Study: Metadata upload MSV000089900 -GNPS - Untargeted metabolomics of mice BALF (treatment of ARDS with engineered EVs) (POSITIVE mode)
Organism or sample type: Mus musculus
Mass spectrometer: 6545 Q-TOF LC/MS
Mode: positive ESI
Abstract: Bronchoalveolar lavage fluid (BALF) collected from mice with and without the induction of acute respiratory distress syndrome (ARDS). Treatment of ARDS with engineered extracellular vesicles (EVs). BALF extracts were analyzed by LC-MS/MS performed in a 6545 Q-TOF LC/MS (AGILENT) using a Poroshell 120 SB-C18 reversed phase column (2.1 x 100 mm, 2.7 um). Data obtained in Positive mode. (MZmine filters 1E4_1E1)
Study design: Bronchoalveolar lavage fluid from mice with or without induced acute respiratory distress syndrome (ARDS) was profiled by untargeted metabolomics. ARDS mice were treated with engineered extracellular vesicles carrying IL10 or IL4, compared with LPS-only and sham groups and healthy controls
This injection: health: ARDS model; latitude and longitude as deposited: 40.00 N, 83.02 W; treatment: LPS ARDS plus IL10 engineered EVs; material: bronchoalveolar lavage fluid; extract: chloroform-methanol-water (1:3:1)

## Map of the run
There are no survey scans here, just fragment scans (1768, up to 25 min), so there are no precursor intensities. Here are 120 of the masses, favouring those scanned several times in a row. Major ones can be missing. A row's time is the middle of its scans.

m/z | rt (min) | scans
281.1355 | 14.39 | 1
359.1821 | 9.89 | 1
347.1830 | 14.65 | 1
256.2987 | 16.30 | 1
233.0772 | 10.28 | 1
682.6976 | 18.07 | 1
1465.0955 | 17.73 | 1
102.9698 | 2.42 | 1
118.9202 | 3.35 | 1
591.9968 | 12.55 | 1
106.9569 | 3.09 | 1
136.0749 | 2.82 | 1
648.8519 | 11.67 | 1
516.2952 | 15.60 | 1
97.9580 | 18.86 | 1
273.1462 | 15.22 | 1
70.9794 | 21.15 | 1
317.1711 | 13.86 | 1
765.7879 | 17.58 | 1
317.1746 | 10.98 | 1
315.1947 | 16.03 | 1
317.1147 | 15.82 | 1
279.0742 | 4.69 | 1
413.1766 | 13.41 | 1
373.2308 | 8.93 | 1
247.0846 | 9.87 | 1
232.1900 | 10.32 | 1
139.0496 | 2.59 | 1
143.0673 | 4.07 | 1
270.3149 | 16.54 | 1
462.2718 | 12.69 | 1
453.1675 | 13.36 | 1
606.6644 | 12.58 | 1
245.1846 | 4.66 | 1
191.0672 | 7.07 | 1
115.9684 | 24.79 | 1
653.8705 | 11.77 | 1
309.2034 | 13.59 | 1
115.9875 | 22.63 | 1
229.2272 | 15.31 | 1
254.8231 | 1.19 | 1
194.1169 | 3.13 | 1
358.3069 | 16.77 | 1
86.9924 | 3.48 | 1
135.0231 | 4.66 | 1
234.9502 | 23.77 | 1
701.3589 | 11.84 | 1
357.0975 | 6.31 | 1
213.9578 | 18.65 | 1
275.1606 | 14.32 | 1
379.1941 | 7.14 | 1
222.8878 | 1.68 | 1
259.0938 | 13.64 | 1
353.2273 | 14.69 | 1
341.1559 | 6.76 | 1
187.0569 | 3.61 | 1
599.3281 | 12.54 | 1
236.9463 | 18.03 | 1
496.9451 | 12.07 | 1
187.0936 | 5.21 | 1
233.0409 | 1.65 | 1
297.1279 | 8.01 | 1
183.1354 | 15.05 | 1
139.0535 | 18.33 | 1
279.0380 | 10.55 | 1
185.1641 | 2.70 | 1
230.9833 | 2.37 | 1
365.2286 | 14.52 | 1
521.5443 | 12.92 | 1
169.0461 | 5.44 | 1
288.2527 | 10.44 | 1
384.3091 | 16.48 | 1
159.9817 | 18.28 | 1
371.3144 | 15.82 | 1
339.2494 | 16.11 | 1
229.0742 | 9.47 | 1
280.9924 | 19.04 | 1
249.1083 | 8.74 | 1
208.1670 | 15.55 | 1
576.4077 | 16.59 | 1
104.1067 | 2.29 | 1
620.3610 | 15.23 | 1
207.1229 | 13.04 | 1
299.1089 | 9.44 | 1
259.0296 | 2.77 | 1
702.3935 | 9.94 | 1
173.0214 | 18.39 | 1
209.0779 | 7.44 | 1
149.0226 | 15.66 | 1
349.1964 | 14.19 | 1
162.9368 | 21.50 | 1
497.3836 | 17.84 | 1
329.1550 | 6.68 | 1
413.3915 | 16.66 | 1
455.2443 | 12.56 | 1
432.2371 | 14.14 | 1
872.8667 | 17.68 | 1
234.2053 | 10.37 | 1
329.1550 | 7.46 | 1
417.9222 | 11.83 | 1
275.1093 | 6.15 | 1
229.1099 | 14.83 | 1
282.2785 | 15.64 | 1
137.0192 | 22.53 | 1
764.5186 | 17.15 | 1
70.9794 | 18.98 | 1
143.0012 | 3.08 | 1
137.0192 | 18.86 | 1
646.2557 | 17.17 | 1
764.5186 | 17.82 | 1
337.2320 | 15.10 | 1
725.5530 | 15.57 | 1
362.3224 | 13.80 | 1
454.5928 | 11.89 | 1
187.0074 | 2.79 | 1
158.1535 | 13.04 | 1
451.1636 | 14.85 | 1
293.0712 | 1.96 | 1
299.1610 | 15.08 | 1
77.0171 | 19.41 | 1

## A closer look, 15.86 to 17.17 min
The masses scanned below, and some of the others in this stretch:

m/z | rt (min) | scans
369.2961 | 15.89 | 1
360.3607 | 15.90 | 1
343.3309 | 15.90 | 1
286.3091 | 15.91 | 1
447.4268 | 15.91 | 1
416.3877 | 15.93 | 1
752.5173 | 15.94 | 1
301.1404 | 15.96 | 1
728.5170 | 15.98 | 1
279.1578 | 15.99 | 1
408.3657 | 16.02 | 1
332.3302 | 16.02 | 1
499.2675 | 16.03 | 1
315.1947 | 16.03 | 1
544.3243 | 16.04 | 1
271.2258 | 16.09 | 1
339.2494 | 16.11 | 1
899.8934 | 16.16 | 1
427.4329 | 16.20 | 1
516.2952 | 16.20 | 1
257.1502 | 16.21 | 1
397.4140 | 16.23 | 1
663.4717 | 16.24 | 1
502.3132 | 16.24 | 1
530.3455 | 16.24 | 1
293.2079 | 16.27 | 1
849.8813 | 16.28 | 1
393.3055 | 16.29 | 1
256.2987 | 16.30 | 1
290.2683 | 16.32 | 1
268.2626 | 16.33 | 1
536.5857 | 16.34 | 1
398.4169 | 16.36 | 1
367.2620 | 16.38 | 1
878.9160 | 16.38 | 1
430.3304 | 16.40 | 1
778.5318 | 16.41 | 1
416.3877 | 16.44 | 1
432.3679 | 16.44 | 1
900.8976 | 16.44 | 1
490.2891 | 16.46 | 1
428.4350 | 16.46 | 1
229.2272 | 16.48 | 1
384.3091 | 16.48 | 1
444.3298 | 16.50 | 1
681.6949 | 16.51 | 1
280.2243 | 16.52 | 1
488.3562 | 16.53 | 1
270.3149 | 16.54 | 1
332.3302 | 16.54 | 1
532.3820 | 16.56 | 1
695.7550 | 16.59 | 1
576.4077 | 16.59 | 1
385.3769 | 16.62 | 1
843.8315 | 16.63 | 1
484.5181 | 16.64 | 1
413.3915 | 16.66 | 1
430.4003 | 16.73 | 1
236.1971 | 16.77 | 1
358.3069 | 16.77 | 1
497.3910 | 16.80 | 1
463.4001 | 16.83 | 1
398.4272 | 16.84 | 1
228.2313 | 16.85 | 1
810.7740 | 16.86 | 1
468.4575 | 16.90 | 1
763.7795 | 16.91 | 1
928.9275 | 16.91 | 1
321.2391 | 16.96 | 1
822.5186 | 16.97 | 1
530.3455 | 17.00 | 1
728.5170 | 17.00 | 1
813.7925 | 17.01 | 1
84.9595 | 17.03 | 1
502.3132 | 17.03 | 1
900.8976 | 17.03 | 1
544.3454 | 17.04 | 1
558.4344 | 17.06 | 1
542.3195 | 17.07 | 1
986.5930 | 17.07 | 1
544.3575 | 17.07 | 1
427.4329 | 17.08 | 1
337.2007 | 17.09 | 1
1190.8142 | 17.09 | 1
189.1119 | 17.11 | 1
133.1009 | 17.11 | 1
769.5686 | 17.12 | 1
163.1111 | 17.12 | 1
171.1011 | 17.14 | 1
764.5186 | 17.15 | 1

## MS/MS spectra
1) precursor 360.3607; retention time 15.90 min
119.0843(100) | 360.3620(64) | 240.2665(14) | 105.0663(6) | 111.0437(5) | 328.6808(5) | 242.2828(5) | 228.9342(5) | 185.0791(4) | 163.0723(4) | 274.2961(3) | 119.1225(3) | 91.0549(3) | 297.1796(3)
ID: The ion is C25H46N+. A better scan would help confirm this. (p = 0.93).
Assigned peaks: m/z 360.3620 C25H46N+ (precursor); m/z 242.2828 C16H36N+; m/z 240.2665 C16H34N+; m/z 119.0843 C9H11+

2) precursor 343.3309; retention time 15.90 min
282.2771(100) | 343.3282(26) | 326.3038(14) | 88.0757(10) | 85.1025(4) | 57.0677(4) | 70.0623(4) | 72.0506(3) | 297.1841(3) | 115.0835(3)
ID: Likely formula C20H42N2O2 ([M+H]+, ion C20H43N2O2+). (p = 0.94).
Assigned peaks: m/z 343.3282 C20H43N2O2+ (precursor); m/z 326.3038 C20H40NO2+ (NH3 lost); m/z 282.2771 C18H36NO+ (C2H7NO lost); m/z 88.0757 C4H10NO+; m/z 85.1025 C6H13+

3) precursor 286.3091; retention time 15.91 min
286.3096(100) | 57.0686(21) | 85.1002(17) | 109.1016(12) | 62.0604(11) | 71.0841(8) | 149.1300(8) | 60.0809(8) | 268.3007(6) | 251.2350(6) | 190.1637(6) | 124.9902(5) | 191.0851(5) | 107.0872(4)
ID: Tentative composition C18H40NO+. A better scan would help confirm this. (p = 0.87).
Assigned peaks: m/z 286.3096 C18H40NO+ (precursor); m/z 268.3007 C18H38N+ (H2O lost); m/z 109.1016 C8H13+; m/z 85.1002 C6H13+; m/z 71.0841 C5H11+; m/z 62.0604 C2H8NO+; m/z 60.0809 C3H10N+; m/z 57.0686 C4H9+

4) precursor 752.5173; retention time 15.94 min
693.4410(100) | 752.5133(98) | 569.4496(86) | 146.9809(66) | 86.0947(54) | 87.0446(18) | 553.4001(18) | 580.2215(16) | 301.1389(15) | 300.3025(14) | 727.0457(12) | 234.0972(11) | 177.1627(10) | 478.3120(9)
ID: Likely the lipid PC 32:2 (C40H76NO8P, [M+Na]+). (p = 0.75).
Assigned peaks: m/z 752.5133 C40H76NNaO8P+ (precursor); m/z 693.4410 C37H67NaO8P+ (C3H9N lost); m/z 177.1627 C13H21+; m/z 146.9809 C2H5NaO4P+; m/z 87.0446 C4H7O2+; m/z 86.0947 C5H12N+

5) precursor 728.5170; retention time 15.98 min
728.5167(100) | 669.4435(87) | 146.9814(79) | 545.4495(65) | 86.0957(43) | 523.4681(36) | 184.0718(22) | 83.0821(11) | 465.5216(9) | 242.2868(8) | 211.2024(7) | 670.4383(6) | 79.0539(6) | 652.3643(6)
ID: Likely formula C38H76NO8P ([M+Na]+, ion C38H76NNaO8P+). (p = 0.73). Class: Glycerophospholipids.
Assigned peaks: m/z 728.5167 C38H76NNaO8P+ (precursor); m/z 670.4383 C34H66NNaO8P+ (C4H10 lost); m/z 669.4435 C35H67NaO8P+ (C3H9N lost); m/z 211.2024 C14H27O+; m/z 146.9814 C2H5NaO4P+; m/z 86.0957 C5H12N+; m/z 79.0539 C6H7+

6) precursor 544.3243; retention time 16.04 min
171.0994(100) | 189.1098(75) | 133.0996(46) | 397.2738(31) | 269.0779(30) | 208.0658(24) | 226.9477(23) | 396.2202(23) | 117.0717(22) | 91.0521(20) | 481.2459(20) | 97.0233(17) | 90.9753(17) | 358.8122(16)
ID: No confident formula. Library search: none.

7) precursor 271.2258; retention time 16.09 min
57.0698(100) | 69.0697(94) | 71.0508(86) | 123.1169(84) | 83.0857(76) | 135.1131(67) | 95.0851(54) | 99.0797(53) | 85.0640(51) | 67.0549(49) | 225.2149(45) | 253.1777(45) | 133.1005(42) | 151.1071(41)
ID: Tentative composition C16H31O3+. (p = 0.59).
Assigned peaks: m/z 133.1005 C10H13+; m/z 123.1169 C9H15+; m/z 99.0797 C6H11O+; m/z 95.0851 C7H11+; m/z 85.0640 C5H9O+; m/z 83.0857 C6H11+; m/z 69.0697 C5H9+; m/z 67.0549 C5H7+; m/z 57.0698 C4H9+

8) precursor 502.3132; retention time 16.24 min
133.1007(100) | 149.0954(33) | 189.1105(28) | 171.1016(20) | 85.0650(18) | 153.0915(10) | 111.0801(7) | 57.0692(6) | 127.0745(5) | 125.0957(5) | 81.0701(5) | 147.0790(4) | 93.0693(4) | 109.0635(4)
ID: [M+NH4]+ of C29H40O6, probably CCCc1ccc(C2OC(C(O)CO)C3OC(c4ccc(CCC)cc4)OC(CCC)C3O2)cc1. (p = 0.79). Class: Benzene and substituted derivatives.
Candidates for C29H40O6 [M+NH4]+, with the chance of each: CCCc1ccc(C2OC(C(O)CO)C3OC(c4ccc(CCC)cc4)OC(CCC)C3O2)cc1 (0.79); other (0.21)
Assigned peaks: m/z 189.1105 C9H17O4+; m/z 171.1016 C9H15O3+; m/z 153.0915 C9H13O2+; m/z 149.0954 C10H13O+; m/z 133.1007 C10H13+; m/z 127.0745 C7H11O2+; m/z 125.0957 C8H13O+; m/z 111.0801 C7H11O+; m/z 85.0650 C5H9O+; m/z 81.0701 C6H9+; m/z 57.0692 C4H9+

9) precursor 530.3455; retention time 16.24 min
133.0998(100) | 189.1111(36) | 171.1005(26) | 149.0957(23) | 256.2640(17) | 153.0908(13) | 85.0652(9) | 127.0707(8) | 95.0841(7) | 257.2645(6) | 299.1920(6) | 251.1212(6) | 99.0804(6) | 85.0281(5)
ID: Likely formula C31H44O6 ([M+NH4]+, ion C31H48NO6+). (p = 0.82).
Assigned peaks: m/z 256.2640 C16H34NO+; m/z 189.1111 C9H17O4+; m/z 171.1005 C9H15O3+; m/z 153.0908 C9H13O2+; m/z 149.0957 C10H13O+; m/z 133.0998 C10H13+; m/z 99.0804 C6H11O+; m/z 95.0841 C7H11+; m/z 85.0652 C5H9O+; m/z 85.0281 C4H5O2+

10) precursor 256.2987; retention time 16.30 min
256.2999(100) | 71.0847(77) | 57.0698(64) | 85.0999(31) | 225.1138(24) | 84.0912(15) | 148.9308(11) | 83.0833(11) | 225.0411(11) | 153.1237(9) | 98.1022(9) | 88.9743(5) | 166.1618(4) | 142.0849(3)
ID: The ion is C17H38N+. (p = 1.00). Class: Organonitrogen compounds.
Assigned peaks: m/z 256.2999 C17H38N+ (precursor); m/z 85.0999 C6H13+; m/z 83.0833 C6H11+; m/z 71.0847 C5H11+; m/z 57.0698 C4H9+

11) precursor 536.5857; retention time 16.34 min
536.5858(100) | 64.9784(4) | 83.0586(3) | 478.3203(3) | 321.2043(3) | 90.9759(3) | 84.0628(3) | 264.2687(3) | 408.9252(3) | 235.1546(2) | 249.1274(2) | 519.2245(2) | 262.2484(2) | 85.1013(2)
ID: No confident formula. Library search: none.

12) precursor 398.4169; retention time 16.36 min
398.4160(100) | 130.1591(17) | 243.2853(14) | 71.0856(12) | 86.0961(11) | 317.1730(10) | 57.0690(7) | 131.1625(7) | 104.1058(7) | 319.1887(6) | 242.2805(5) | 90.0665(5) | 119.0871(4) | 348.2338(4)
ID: No confident formula. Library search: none.

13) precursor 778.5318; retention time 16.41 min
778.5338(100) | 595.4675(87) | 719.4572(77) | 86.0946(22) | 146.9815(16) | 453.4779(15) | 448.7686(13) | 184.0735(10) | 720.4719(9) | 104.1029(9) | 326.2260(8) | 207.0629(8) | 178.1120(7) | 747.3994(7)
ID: Mass differences fit C3H9N to 719.4572. No confident formula. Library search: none.

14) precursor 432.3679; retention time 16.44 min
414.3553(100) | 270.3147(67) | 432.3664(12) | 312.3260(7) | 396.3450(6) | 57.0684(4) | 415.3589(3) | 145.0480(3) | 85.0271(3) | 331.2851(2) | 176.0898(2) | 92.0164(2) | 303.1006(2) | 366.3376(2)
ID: Likely formula C24H49NO5 ([M+H]+, ion C24H50NO5+). (p = 0.96). Class: Organooxygen compounds.
Candidates for C24H49NO5 [M+H]+, with the chance of each: 2-(hydroxymethyl)-6-(octadecylamino)oxane-3,4,5-triol, CCCCCCCCCCCCCCCCCCNC1OC(CO)C(O)C(O)C1O (0.48); 6-(hydroxymethyl)-3-(octadecylamino)oxane-2,4,5-triol, CCCCCCCCCCCCCCCCCCNC1C(O)OC(CO)C(O)C1O (0.05); CCCCCCCCCCCCCCCCCCNC(C=O)C(O)C(O)C(O)CO (0.03); other (0.44)
Assigned peaks: m/z 432.3664 C24H50NO5+ (precursor); m/z 414.3553 C24H48NO4+ (H2O lost); m/z 396.3450 C24H46NO3+ (2 H2O lost); m/z 312.3260 C20H42NO+; m/z 270.3147 C18H40N+

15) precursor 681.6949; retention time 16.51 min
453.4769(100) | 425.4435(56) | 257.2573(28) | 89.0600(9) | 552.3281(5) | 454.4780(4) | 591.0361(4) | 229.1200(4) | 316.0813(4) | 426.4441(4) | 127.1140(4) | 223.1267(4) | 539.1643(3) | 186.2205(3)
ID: Formula candidates: C43H89N2O3+, score 0.12. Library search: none.

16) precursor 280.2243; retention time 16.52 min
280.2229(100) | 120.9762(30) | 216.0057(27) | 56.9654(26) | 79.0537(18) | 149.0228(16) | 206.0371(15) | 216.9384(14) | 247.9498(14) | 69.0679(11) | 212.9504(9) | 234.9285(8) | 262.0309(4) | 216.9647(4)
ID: The ion is C15H31NNaO2+. Another ion of the same compound would help confirm this.

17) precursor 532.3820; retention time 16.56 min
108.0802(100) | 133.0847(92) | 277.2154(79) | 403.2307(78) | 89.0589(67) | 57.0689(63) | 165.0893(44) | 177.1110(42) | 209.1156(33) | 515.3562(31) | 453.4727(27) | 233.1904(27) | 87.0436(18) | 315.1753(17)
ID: The ion is C28H54NO8+. (p = 1.00). Class: Benzene and substituted derivatives.
Assigned peaks: m/z 515.3562 C28H51O8+ (NH3 lost); m/z 403.2307 C20H35O8+; m/z 315.1753 C16H27O6+; m/z 277.2154 C18H29O2+; m/z 233.1904 C16H25O+; m/z 209.1156 C12H17O3+; m/z 165.0893 C10H13O2+; m/z 87.0436 C4H7O2+; m/z 57.0689 C4H9+

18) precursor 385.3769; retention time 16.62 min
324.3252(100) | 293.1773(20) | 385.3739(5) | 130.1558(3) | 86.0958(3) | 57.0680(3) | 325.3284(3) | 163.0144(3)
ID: Formula candidates: C23H49N2O2+, score 0.11. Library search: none.

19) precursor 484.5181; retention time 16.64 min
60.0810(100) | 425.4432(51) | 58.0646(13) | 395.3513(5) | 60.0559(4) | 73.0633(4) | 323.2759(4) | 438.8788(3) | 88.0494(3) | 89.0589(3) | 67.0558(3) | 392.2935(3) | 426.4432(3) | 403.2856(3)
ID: Mass differences fit C3H9N to 425.4432. Formula candidates: C30H66N3O+, score 0.12. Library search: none.

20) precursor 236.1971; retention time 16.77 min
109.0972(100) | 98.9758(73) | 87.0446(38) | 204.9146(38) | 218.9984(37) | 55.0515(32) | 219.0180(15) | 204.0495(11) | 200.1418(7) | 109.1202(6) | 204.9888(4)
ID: The ion is C13H27NNaO+. Another ion of the same compound would help confirm this. Some main peaks are unassigned, so the spectrum may be mixed.

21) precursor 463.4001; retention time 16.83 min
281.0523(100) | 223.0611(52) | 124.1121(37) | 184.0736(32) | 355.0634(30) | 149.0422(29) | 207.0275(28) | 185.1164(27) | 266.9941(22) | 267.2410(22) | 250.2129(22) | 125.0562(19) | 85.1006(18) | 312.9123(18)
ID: No confident formula. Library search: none.

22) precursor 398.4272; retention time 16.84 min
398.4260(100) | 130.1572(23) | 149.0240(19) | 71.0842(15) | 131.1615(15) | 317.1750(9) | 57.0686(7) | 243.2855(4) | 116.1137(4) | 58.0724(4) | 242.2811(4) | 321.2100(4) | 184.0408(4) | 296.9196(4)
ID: No confident formula. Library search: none.

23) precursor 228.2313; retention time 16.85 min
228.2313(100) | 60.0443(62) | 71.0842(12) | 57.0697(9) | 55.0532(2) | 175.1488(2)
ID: Likely formula C14H29NO ([M+H]+, ion C14H30NO+). (p = 0.91).
Candidates for C14H29NO [M+H]+, with the chance of each: N-dodecylacetamide, CCCCCCCCCCCCNC(C)=O (0.48); other (0.52)
Assigned peaks: m/z 228.2313 C14H30NO+ (precursor); m/z 71.0842 C5H11+; m/z 60.0443 C2H6NO+; m/z 57.0697 C4H9+; m/z 55.0532 C4H7+

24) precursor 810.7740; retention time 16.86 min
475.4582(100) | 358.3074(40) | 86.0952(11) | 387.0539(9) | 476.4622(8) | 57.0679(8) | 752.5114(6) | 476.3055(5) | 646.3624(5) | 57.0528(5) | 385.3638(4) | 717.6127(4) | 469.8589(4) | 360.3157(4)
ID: No confident formula. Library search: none.

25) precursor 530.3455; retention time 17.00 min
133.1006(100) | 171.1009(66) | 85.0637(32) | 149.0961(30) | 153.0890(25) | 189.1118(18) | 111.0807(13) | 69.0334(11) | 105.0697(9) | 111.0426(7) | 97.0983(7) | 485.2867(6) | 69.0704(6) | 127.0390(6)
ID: Likely formula C31H44O6 ([M+NH4]+, ion C31H48NO6+). (p = 0.85). Class: Benzene and substituted derivatives.
Assigned peaks: m/z 485.2867 C29H41O6+ (C2H7N lost); m/z 189.1118 C9H17O4+; m/z 171.1009 C9H15O3+; m/z 153.0890 C9H13O2+; m/z 149.0961 C10H13O+; m/z 133.1006 C10H13+; m/z 127.0390 C6H7O3+; m/z 111.0807 C7H11O+; m/z 111.0426 C6H7O2+; m/z 105.0697 C8H9+; m/z 85.0637 C5H9O+; m/z 69.0704 C5H9+; m/z 69.0334 C4H5O+

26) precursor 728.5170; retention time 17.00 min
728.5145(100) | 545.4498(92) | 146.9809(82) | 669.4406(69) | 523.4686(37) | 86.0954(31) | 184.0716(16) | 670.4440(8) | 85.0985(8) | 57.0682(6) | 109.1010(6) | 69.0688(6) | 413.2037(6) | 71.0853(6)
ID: Likely formula C38H76NO8P ([M+Na]+, ion C38H76NNaO8P+). (p = 0.73). Class: Glycerophospholipids.
Assigned peaks: m/z 728.5145 C38H76NNaO8P+ (precursor); m/z 669.4406 C35H67NaO8P+ (C3H9N lost); m/z 413.2037 C19H35NaO6P+; m/z 146.9809 C2H5NaO4P+; m/z 109.1010 C8H13+; m/z 86.0954 C5H12N+; m/z 71.0853 C5H11+; m/z 69.0688 C5H9+; m/z 57.0682 C4H9+

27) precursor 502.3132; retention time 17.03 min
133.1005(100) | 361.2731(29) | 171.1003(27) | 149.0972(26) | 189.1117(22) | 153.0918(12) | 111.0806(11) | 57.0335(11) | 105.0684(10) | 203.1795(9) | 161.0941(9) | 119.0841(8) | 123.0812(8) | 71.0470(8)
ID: [M+NH4]+ of C29H40O6, probably CCCc1ccc(C2OC(C(O)CO)C3OC(c4ccc(CCC)cc4)OC(CCC)C3O2)cc1. (p = 0.84).
Candidates for C29H40O6 [M+NH4]+, with the chance of each: CCCc1ccc(C2OC(C(O)CO)C3OC(c4ccc(CCC)cc4)OC(CCC)C3O2)cc1 (0.84); other (0.16)
Assigned peaks: m/z 361.2731 C23H37O3+; m/z 203.1795 C15H23+; m/z 189.1117 C9H17O4+; m/z 171.1003 C9H15O3+; m/z 161.0941 C11H13O+; m/z 153.0918 C9H13O2+; m/z 149.0972 C10H13O+; m/z 133.1005 C10H13+; m/z 123.0812 C8H11O+; m/z 119.0841 C9H11+ (*c1ccc(CCC)cc1); m/z 111.0806 C7H11O+; m/z 105.0684 C8H9+; m/z 71.0470 C4H7O+; m/z 57.0335 C3H5O+

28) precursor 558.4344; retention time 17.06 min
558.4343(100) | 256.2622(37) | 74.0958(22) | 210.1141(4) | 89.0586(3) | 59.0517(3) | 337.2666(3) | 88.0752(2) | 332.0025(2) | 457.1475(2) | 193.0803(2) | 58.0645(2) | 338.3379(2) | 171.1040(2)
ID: No confident formula. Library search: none.

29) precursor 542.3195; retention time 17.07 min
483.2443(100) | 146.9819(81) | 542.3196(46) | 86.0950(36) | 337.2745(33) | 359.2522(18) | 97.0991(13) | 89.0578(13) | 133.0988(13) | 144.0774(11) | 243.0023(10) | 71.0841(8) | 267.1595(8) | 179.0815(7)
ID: Likely formula C26H50NO7P ([M+Na]+, ion C26H50NNaO7P+). (p = 0.87). Class: Glycerophospholipids.
Assigned peaks: m/z 542.3196 C26H50NNaO7P+ (precursor); m/z 483.2443 C23H41NaO7P+ (C3H9N lost); m/z 267.1595 C15H23O4+; m/z 144.0774 C8H11NNa+; m/z 97.0991 C7H13+; m/z 86.0950 C5H12N+; m/z 71.0841 C5H11+

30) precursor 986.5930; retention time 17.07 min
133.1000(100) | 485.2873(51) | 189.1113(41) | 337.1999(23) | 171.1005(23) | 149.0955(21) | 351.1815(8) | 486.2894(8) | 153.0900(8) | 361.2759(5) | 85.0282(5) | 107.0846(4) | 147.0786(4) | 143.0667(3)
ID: Comes out with scan 27, and the two masses fit one molecule, C29H40O6, as [M+NH4]+ there and [2M+NH4]+ here. [2M+NH4]+ of C29H40O6, probably CCCc1ccc(C2OC(C(O)CO)C3OC(c4ccc(CCC)cc4)OC(CCC)C3O2)cc1. Another ion of the same compound would help confirm this. (p = 0.71).
Assigned peaks: m/z 337.1999 C19H29O5+; m/z 189.1113 C9H17O4+; m/z 171.1005 C9H15O3+; m/z 153.0900 C9H13O2+; m/z 149.0955 C10H13O+; m/z 133.1000 C10H13+; m/z 85.0282 C4H5O2+

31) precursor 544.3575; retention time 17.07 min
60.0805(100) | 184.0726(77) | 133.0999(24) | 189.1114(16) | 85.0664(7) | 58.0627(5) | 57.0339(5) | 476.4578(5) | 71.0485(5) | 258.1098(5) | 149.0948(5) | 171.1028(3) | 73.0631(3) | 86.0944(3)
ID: No confident formula. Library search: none.

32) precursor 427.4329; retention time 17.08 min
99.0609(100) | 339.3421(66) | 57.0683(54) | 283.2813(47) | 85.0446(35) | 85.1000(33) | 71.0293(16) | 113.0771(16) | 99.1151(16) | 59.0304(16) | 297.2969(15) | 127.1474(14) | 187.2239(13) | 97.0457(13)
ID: No confident formula. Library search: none.

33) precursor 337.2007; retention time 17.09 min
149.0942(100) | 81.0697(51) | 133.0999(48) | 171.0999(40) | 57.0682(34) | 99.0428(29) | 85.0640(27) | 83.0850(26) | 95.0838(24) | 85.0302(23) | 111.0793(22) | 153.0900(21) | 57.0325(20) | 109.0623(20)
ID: Likely formula C19H28O5 ([M+H]+, ion C19H29O5+). A better scan would help confirm this. (p = 0.85).
Assigned peaks: m/z 171.0999 C9H15O3+; m/z 153.0900 C9H13O2+; m/z 149.0942 C10H13O+; m/z 133.0999 C10H13+; m/z 111.0793 C7H11O+; m/z 109.0623 C7H9O+; m/z 99.0428 C5H7O2+; m/z 95.0838 C7H11+; m/z 85.0640 C5H9O+; m/z 83.0850 C6H11+; m/z 81.0697 C6H9+; m/z 57.0682 C4H9+; m/z 57.0325 C3H5O+

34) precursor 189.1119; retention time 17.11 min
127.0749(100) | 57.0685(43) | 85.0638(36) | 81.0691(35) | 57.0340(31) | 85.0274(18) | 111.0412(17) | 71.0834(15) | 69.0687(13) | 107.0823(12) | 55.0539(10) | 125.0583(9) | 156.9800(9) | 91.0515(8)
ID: The ion is C9H17O4+. A better scan would help confirm this. (p = 0.95).
Assigned peaks: m/z 127.0749 C7H11O2+ (C2H6O2 lost); m/z 125.0583 C7H9O2+; m/z 85.0638 C5H9O+; m/z 85.0274 C4H5O2+; m/z 81.0691 C6H9+; m/z 71.0834 C5H11+; m/z 69.0687 C5H9+; m/z 57.0685 C4H9+; m/z 57.0340 C3H5O+; m/z 55.0539 C4H7+

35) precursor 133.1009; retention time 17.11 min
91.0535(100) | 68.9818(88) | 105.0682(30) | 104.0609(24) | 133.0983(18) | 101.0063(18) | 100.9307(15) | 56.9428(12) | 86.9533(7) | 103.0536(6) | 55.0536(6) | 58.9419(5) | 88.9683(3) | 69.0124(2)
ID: Tentative composition C10H13+. (p = 0.90).
Candidates for C10H14O [M+H-H2O]+, with the chance of each: (4-propylphenyl)methanol, CCCc1ccc(CO)cc1 (0.19); other (0.81)
Assigned peaks: m/z 105.0682 C8H9+ (C2H4 lost); m/z 103.0536 C8H7+ (C2H6 lost); m/z 91.0535 C7H7+ (C3H6 lost); m/z 55.0536 C4H7+ (C6H6 lost)

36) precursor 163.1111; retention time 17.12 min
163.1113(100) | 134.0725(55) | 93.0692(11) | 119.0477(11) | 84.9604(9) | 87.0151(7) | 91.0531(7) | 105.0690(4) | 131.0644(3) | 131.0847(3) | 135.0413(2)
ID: The ion is C11H15O+. (p = 1.00).
Candidates for C11H14O [M+H]+, with the chance of each: 1-(4-propylphenyl)ethanone, CCCc1ccc(C(C)=O)cc1 (0.47); other (0.53)
Assigned peaks: m/z 163.1113 C11H15O+ (precursor); m/z 131.0847 C10H11+ (CH4O lost); m/z 119.0477 C8H7O+ (C3H8 lost); m/z 105.0690 C8H9+ (C3H6O lost); m/z 93.0692 C7H9+ (C4H6O lost); m/z 91.0531 C7H7+ (C4H8O lost)

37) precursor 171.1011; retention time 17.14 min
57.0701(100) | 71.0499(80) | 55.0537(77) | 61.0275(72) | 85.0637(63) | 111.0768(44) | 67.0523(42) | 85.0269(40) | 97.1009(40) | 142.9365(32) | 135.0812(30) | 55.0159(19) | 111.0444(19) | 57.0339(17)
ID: Likely formula C9H14O3 ([M+H]+, ion C9H15O3+). (p = 0.79).
Assigned peaks: m/z 135.0812 C9H11O+ (2 H2O lost); m/z 111.0444 C6H7O2+ (C3H8O lost); m/z 97.1009 C7H13+ (C2H2O3 lost); m/z 85.0637 C5H9O+ (C4H6O2 lost); m/z 85.0269 C4H5O2+ (C5H10O lost); m/z 71.0499 C4H7O+; m/z 67.0523 C5H7+; m/z 61.0275 C2H5O2+; m/z 57.0701 C4H9+; m/z 57.0339 C3H5O+; m/z 55.0537 C4H7+; m/z 55.0159 C3H3O+

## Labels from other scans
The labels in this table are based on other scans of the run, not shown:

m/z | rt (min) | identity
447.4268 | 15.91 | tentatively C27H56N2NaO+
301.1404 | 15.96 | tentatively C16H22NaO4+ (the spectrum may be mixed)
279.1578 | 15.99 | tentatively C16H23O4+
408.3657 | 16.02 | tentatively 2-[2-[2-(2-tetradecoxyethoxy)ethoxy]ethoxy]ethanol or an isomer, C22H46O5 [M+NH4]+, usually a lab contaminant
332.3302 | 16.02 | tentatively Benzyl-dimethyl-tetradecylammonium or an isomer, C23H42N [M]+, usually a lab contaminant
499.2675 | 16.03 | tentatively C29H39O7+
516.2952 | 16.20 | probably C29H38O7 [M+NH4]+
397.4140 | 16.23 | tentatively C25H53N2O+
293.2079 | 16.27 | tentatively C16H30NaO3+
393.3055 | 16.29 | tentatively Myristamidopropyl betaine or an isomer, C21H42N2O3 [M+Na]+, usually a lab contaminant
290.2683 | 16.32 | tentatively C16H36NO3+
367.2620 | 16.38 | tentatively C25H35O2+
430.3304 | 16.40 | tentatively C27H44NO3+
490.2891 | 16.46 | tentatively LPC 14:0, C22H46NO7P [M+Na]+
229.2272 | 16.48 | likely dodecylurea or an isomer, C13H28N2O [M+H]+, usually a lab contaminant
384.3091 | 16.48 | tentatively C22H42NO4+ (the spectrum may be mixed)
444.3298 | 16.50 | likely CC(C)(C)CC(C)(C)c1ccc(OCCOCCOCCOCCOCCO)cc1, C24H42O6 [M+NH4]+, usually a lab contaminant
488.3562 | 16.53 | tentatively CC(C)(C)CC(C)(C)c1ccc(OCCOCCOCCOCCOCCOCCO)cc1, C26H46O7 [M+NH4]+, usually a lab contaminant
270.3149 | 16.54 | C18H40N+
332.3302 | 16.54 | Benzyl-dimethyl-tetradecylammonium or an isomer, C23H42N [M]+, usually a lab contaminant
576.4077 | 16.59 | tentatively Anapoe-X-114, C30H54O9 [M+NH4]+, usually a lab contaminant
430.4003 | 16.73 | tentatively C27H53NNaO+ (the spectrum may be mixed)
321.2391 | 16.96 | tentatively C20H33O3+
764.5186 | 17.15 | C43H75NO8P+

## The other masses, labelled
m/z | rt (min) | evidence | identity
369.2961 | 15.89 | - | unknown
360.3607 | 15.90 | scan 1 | probably C25H46N+
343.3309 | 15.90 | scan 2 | probably C20H42N2O2 [M+H]+
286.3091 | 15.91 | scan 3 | tentatively C18H40NO+
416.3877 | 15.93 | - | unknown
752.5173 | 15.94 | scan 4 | likely PC 32:2, C40H76NO8P [M+Na]+
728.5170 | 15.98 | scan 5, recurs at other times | probably C38H76NO8P [M+Na]+ (perhaps background, or a peak's tail)
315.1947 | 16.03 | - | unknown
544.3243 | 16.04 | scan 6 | unknown
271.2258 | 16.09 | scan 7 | tentatively C16H31O3+
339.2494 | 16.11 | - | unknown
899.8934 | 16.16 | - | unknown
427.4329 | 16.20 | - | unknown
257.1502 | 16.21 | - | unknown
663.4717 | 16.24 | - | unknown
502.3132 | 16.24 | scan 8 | likely CCCc1ccc(C2OC(C(O)CO)C3OC(c4ccc(CCC)cc4)OC(CCC)C3O2)cc1, C29H40O6 [M+NH4]+
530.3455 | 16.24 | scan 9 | probably C31H44O6 [M+NH4]+
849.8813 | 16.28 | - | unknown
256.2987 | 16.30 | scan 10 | C17H38N+
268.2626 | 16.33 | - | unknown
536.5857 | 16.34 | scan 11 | unknown
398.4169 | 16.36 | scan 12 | unknown
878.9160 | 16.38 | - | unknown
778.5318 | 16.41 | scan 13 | unknown
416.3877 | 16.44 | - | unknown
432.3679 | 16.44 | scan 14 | probably C24H49NO5 [M+H]+
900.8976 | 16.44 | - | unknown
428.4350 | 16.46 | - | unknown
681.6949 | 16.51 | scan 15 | unknown
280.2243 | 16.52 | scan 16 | probably C15H31NNaO2+
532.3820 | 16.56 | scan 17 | C28H54NO8+, in a PEG-type series, so probably a contaminant
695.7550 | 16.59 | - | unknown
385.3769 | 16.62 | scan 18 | unknown
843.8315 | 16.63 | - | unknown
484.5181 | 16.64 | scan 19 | unknown
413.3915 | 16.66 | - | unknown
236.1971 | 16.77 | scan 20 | probably C13H27NNaO+ (the spectrum may be mixed)
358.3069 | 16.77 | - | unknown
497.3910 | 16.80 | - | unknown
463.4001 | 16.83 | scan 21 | unknown
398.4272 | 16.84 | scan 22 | unknown
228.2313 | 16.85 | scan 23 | probably C14H29NO [M+H]+
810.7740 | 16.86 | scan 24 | unknown
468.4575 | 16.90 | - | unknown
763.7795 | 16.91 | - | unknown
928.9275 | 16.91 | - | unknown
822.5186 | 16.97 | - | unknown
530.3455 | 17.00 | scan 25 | probably C31H44O6 [M+NH4]+
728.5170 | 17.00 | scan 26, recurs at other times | probably C38H76NO8P [M+Na]+ (perhaps background, or a peak's tail)
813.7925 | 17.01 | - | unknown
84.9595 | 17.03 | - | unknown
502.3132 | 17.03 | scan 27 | likely CCCc1ccc(C2OC(C(O)CO)C3OC(c4ccc(CCC)cc4)OC(CCC)C3O2)cc1, C29H40O6 [M+NH4]+
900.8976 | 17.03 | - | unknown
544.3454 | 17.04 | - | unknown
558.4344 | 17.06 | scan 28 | unknown
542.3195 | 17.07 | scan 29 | probably C26H50NO7P [M+Na]+
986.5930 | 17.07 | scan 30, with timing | probably [2M+NH4]+ of the molecule that gives 502.3132 (C29H40O6)
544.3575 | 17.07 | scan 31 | unknown
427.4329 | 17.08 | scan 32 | unknown
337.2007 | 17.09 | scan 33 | probably C19H28O5 [M+H]+
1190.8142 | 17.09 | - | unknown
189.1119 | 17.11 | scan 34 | probably C9H17O4+
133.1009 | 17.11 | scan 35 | tentatively C10H13+
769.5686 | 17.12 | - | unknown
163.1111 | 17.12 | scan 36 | C11H15O+
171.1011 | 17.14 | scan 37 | probably C9H14O3 [M+H]+

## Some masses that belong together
- At 17.03 min, 2 masses probably come from one molecule, likely CCCc1ccc(C2OC(C(O)CO)C3OC(c4ccc(CCC)cc4)OC(CCC)C3O2)cc1 (C29H40O6): 502.3132 [M+NH4]+ and 986.5930 [2M+NH4]+.